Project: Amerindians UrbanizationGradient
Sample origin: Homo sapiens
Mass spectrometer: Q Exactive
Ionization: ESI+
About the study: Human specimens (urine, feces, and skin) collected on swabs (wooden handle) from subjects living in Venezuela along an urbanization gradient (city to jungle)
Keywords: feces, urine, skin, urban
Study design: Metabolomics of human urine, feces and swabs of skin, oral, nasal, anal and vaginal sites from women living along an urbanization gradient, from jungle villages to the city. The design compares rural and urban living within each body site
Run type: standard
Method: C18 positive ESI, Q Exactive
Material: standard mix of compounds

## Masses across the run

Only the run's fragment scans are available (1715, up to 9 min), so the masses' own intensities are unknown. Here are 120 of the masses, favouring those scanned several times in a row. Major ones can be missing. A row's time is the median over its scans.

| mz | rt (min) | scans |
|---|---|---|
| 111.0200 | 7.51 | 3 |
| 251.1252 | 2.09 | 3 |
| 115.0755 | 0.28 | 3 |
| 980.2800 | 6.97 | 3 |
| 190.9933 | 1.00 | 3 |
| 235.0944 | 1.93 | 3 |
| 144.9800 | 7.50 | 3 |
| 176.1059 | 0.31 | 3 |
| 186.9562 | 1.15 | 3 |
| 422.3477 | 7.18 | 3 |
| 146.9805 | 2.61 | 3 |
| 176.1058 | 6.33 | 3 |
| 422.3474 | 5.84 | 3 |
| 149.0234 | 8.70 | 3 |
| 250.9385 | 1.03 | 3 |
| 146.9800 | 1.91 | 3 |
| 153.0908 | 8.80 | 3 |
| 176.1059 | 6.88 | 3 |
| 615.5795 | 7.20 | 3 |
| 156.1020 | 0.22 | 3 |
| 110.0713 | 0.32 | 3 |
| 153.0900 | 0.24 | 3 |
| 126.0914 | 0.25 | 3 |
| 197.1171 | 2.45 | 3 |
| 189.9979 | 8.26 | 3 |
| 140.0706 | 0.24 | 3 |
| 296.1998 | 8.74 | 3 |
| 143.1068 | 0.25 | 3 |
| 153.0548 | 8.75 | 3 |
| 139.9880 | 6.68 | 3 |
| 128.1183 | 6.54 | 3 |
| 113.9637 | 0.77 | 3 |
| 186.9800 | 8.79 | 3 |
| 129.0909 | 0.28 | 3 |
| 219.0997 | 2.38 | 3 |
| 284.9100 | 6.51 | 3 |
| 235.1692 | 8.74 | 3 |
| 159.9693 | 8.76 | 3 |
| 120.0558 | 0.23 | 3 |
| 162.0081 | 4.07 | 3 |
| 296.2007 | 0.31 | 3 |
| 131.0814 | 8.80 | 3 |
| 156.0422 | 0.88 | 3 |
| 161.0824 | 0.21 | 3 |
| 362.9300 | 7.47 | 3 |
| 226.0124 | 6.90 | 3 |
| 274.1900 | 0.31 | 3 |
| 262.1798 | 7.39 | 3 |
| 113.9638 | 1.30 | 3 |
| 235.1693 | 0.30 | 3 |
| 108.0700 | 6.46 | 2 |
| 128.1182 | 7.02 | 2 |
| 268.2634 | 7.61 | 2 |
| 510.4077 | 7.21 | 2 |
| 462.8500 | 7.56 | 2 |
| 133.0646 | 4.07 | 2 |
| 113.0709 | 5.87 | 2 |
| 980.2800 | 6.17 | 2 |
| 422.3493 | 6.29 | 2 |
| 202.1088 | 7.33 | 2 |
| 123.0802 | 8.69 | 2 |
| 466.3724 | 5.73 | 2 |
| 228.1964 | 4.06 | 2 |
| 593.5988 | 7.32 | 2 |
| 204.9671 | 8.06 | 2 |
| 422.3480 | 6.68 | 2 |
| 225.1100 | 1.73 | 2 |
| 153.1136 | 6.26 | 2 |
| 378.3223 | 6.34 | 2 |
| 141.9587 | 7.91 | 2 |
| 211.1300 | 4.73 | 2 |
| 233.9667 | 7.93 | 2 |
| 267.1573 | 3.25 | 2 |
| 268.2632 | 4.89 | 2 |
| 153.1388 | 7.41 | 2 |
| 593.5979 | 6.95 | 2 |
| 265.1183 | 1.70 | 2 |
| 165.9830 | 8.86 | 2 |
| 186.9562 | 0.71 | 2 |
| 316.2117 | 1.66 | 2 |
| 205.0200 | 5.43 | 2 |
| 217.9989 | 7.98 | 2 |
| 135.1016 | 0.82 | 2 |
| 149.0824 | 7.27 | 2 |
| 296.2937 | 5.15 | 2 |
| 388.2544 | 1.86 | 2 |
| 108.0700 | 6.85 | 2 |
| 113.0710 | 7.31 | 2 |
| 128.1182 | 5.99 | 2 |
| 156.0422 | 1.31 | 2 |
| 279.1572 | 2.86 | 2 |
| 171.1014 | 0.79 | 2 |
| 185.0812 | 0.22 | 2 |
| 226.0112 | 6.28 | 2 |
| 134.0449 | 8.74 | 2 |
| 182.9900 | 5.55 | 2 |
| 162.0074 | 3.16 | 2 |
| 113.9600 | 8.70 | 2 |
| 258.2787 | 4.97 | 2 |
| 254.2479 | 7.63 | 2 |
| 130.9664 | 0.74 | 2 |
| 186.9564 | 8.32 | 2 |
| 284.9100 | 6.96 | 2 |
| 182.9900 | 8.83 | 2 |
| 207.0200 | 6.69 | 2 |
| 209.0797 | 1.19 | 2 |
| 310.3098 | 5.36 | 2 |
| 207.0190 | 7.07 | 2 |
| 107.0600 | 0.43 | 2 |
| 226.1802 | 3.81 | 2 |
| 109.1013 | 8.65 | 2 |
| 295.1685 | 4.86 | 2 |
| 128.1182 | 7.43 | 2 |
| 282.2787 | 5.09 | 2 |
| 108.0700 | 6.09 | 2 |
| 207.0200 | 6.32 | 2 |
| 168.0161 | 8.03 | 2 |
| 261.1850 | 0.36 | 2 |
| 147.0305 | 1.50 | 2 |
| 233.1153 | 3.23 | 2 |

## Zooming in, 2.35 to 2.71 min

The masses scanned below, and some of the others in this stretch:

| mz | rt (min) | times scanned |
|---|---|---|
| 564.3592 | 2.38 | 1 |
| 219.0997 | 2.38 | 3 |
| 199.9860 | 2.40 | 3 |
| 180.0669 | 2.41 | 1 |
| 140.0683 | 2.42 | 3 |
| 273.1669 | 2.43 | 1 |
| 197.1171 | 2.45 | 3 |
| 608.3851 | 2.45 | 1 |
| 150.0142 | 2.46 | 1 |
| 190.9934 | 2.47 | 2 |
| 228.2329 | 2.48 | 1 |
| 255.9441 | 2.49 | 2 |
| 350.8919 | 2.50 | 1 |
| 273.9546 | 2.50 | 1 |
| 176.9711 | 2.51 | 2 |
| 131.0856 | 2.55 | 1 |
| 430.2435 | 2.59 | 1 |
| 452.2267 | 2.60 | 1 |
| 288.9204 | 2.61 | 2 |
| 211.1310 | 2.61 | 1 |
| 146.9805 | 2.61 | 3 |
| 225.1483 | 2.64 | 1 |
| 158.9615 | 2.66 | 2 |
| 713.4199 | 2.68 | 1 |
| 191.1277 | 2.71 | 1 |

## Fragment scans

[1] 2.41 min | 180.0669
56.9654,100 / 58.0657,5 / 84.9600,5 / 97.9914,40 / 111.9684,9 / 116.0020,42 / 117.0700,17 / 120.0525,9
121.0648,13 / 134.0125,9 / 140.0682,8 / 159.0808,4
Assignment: Likely calcium adduct ion: CaC6H15NONa+.

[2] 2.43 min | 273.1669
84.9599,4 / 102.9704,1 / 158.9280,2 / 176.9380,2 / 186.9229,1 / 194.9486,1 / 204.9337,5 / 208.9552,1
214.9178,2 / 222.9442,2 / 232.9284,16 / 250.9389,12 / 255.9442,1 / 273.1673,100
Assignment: Likely inorganic or metal-containing ion.

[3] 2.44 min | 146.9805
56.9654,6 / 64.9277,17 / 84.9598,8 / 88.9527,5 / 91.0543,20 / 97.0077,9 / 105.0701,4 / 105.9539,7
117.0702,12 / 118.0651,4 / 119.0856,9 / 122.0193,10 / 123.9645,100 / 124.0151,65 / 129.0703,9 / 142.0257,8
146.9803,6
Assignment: No confident formula. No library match.

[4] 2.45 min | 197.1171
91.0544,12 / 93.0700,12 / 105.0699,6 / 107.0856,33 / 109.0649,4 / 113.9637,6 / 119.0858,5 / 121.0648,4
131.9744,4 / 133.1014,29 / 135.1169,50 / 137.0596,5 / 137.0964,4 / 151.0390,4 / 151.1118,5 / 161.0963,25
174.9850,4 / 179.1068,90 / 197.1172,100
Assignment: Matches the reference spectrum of Loliolide. Formula C11H16O3, ion [M+H]+, structure CC1(C)CC(O)CC2(C)OC(=O)C=C12. A positional isomer or stereoisomer could give the same spectrum. Class: Organoheterocyclic compounds > Benzofurans.
Peak assignments: m/z 197.1172 C11H17O3+ (precursor) | m/z 179.1068 C11H15O2+ (H2O lost) | m/z 161.0963 C11H13O+ (2 H2O lost) | m/z 151.1118 C10H15O+ (CH2O2 lost) | m/z 137.0964 C9H13O+ (C2H4O2 lost) | m/z 137.0596 C8H9O2+ (C3H8O lost) | m/z 135.1169 C10H15+ (CH2O3 lost) | m/z 133.1014 C10H13+ (CH2O2 + H2O lost) | m/z 121.0648 C8H9O+ (C3H8O2 lost) | m/z 119.0858 C9H11+ (C2H6O3 lost) | m/z 109.0649 C7H9O+ (C4H8O2 lost) | m/z 107.0856 C8H11+ (C3H6O3 lost) | m/z 105.0699 C8H9+ (C3H8O3 lost) | m/z 93.0700 C7H9+ | m/z 91.0544 C7H7+

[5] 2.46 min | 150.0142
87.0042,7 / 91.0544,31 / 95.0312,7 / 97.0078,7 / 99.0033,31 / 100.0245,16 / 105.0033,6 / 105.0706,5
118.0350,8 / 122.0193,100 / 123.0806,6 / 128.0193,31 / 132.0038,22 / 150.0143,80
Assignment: Losses from the precursor: H2O to 132.0038, CO to 122.0193. No confident formula. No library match.

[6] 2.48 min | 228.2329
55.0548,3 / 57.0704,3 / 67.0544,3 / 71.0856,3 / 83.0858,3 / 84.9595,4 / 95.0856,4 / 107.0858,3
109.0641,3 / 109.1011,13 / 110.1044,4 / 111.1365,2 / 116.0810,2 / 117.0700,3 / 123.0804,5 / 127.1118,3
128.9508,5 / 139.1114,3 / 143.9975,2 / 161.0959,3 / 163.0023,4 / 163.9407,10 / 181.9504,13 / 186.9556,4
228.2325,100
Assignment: Small ions: 127.1118 C8H15O+, 83.0858 C6H11+, 71.0856 C5H11+, 57.0704 C4H9+, 55.0548 C4H7+. No confident formula. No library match.

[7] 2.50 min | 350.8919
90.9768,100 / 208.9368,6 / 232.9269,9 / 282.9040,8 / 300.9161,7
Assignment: Likely inorganic or metal-containing ion.

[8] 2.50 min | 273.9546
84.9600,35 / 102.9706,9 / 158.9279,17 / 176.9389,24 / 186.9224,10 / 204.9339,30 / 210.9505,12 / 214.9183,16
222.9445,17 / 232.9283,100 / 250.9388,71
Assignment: Likely inorganic or metal-containing ion.

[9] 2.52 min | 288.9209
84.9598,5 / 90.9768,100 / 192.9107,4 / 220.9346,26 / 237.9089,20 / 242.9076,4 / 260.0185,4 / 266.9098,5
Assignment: Likely inorganic or metal-containing ion.

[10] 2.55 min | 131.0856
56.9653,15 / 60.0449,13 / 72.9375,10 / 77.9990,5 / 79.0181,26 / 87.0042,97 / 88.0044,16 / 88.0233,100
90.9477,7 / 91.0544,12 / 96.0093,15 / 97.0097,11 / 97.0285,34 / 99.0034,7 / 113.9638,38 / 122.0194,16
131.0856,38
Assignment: Ion formula probably C10H11+. This scan alone may not settle the call. Some main peaks are unassigned, so the spectrum may be mixed.

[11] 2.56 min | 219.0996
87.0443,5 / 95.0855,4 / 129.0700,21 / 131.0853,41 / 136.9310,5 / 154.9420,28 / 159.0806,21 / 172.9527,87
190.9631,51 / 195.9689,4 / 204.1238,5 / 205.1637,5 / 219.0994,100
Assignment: Comes out with scan 4, and the two masses fit one molecule, C11H16O3, as [M+H]+ there and [M+Na]+ here. Without that clue: Likely inorganic or metal-containing ion. This scan alone may not settle the call.

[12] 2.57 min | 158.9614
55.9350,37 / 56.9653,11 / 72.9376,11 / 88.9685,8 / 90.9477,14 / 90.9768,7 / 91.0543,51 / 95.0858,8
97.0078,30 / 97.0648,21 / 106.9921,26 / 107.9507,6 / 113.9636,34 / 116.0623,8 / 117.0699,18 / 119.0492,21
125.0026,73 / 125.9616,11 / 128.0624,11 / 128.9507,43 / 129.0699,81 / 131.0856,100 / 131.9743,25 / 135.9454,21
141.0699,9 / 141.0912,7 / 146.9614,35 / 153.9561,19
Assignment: Likely salt cluster ion.

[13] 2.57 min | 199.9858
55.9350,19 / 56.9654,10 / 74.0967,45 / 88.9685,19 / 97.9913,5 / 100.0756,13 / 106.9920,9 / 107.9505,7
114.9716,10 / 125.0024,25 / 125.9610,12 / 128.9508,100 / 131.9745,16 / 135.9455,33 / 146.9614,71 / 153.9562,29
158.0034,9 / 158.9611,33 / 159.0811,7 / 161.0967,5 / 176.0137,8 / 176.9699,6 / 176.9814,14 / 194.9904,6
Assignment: Likely inorganic or metal-containing ion.

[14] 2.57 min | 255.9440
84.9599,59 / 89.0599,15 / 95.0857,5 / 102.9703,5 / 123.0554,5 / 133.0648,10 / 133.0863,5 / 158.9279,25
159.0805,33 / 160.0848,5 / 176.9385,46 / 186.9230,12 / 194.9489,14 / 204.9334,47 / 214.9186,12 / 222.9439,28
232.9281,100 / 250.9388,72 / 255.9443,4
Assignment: Likely inorganic or metal-containing ion.

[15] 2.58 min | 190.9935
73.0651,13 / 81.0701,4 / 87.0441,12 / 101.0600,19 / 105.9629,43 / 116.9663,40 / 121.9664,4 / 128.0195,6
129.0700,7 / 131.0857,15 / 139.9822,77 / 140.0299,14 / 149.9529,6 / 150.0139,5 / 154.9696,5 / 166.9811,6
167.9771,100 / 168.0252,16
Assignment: Likely inorganic or metal-containing ion.

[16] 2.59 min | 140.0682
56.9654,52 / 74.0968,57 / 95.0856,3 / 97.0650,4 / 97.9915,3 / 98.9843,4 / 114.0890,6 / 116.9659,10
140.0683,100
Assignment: No confident formula. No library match.

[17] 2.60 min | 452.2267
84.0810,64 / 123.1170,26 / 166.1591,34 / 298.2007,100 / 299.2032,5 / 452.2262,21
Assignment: Tentatively COC(=O)CCC(=O)OCCN1C(C)(C)CC(OC(=O)CCC(=O)OC)CC1(C)C (C21H35NO8, [M+Na]+).
Peak assignments: m/z 452.2262 C21H35NNaO8+ (precursor) | m/z 298.2007 C16H28NO4+ | m/z 166.1591 C11H20N+ | m/z 123.1170 C9H15+ | m/z 84.0810 C5H10N+
Ranked candidates for C21H35NO8 [M+Na]+: COC(=O)CCC(=O)OCCN1C(C)(C)CC(OC(=O)CCC(=O)OC)CC1(C)C (0.52) | something else (0.48)

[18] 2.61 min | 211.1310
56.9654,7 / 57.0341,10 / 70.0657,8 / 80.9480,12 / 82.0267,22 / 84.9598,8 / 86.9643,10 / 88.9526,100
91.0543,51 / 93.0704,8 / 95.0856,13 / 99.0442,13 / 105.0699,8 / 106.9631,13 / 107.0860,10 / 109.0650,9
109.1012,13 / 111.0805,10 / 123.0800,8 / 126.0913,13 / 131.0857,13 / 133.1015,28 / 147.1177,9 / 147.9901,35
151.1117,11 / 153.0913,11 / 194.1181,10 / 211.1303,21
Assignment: Small ions: 111.0805 C7H11O+, 109.1012 C8H13+, 105.0699 C8H9+, 99.0442 C5H7O2+, 95.0856 C7H11+, 91.0543 C7H7+, 57.0341 C3H5O+. No confident formula. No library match.

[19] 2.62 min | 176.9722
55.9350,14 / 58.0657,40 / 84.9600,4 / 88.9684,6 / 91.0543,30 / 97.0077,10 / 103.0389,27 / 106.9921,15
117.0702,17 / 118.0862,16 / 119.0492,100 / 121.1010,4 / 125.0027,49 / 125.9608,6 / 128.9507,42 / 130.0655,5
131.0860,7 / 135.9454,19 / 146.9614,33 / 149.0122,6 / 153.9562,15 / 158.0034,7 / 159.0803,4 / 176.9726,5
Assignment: Likely iron adduct ion: FeC3H7NO4+. This scan alone may not settle the call.

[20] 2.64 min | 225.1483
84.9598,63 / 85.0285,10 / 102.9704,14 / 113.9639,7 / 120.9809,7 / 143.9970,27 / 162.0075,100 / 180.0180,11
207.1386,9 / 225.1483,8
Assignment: Ion formula probably C13H21O3+. This scan alone may not settle the call. Some main peaks are unassigned, so the spectrum may be mixed.

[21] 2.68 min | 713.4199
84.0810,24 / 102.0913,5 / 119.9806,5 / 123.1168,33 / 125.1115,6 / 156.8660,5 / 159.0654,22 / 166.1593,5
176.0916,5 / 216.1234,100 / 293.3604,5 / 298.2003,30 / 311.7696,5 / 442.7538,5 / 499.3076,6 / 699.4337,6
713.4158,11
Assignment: Ion formula probably C36H61N2O12+.
Peak assignments: m/z 713.4158 C36H61N2O12+ (precursor) | m/z 298.2003 C16H28NO4+ | m/z 216.1234 C10H18NO4+ | m/z 176.0916 C7H14NO4+ | m/z 166.1593 C11H20N+ | m/z 159.0654 C7H11O4+ | m/z 123.1168 C9H15+ | m/z 102.0913 C5H12NO+ | m/z 84.0810 C5H10N+

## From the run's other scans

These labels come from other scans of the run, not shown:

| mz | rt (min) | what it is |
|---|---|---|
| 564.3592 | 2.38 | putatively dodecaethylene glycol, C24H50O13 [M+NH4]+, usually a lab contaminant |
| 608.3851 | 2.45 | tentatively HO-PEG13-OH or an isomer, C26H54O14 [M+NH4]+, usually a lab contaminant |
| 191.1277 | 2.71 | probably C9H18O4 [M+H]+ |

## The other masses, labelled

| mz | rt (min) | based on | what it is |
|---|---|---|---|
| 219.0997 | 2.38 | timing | probably [M+Na]+ of the molecule that gives 197.1171 (putatively Loliolide) |
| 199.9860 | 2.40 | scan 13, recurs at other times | probably an inorganic or metal-containing ion (perhaps background, or a peak's tail) |
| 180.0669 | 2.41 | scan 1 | probably a calcium adduct ion |
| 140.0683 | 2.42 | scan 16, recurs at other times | not assigned (perhaps background, or a peak's tail) |
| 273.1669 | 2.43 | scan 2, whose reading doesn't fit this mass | not assigned |
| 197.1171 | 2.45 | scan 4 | putatively Loliolide, C11H16O3 [M+H]+ |
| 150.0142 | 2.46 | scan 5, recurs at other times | not assigned (perhaps background, or a peak's tail) |
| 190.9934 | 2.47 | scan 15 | probably an inorganic or metal-containing ion |
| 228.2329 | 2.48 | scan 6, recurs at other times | not assigned (perhaps background, or a peak's tail) |
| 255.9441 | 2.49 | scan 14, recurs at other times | probably an inorganic or metal-containing ion (perhaps background, or a peak's tail) |
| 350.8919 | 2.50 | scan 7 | probably an inorganic or metal-containing ion |
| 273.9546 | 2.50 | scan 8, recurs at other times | probably an inorganic or metal-containing ion (perhaps background, or a peak's tail) |
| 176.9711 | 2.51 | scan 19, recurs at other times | probably an iron adduct ion (perhaps background, or a peak's tail) |
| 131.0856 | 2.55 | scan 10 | tentatively C10H11+ (the spectrum may be mixed) |
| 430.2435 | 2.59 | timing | probably [M+H]+ of the molecule that gives 452.2267 (C21H35NO8), usually a lab contaminant |
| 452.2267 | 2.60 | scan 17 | tentatively COC(=O)CCC(=O)OCCN1C(C)(C)CC(OC(=O)CCC(=O)OC)CC1(C)C, C21H35NO8 [M+Na]+, usually a lab contaminant |
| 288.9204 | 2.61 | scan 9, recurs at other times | probably an inorganic or metal-containing ion (perhaps background, or a peak's tail) |
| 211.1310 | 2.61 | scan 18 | not assigned |
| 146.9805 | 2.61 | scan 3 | not assigned |
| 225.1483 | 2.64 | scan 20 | tentatively C13H21O3+ (the spectrum may be mixed) |
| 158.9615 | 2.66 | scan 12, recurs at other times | probably a salt cluster ion (perhaps background, or a peak's tail) |
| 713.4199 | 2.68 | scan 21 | tentatively C36H61N2O12+ |

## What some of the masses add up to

- At 2.45 min, 2 masses probably come from one molecule, putatively Loliolide (C11H16O3): 197.1171 [M+H]+ and 219.0997 [M+Na]+.
- At 2.60 min, 2 masses probably come from one molecule, tentatively COC(=O)CCC(=O)OCCN1C(C)(C)CC(OC(=O)CCC(=O)OC)CC1(C)C (C21H35NO8), usually a lab contaminant: 452.2267 [M+Na]+ and 430.2435 [M+H]+.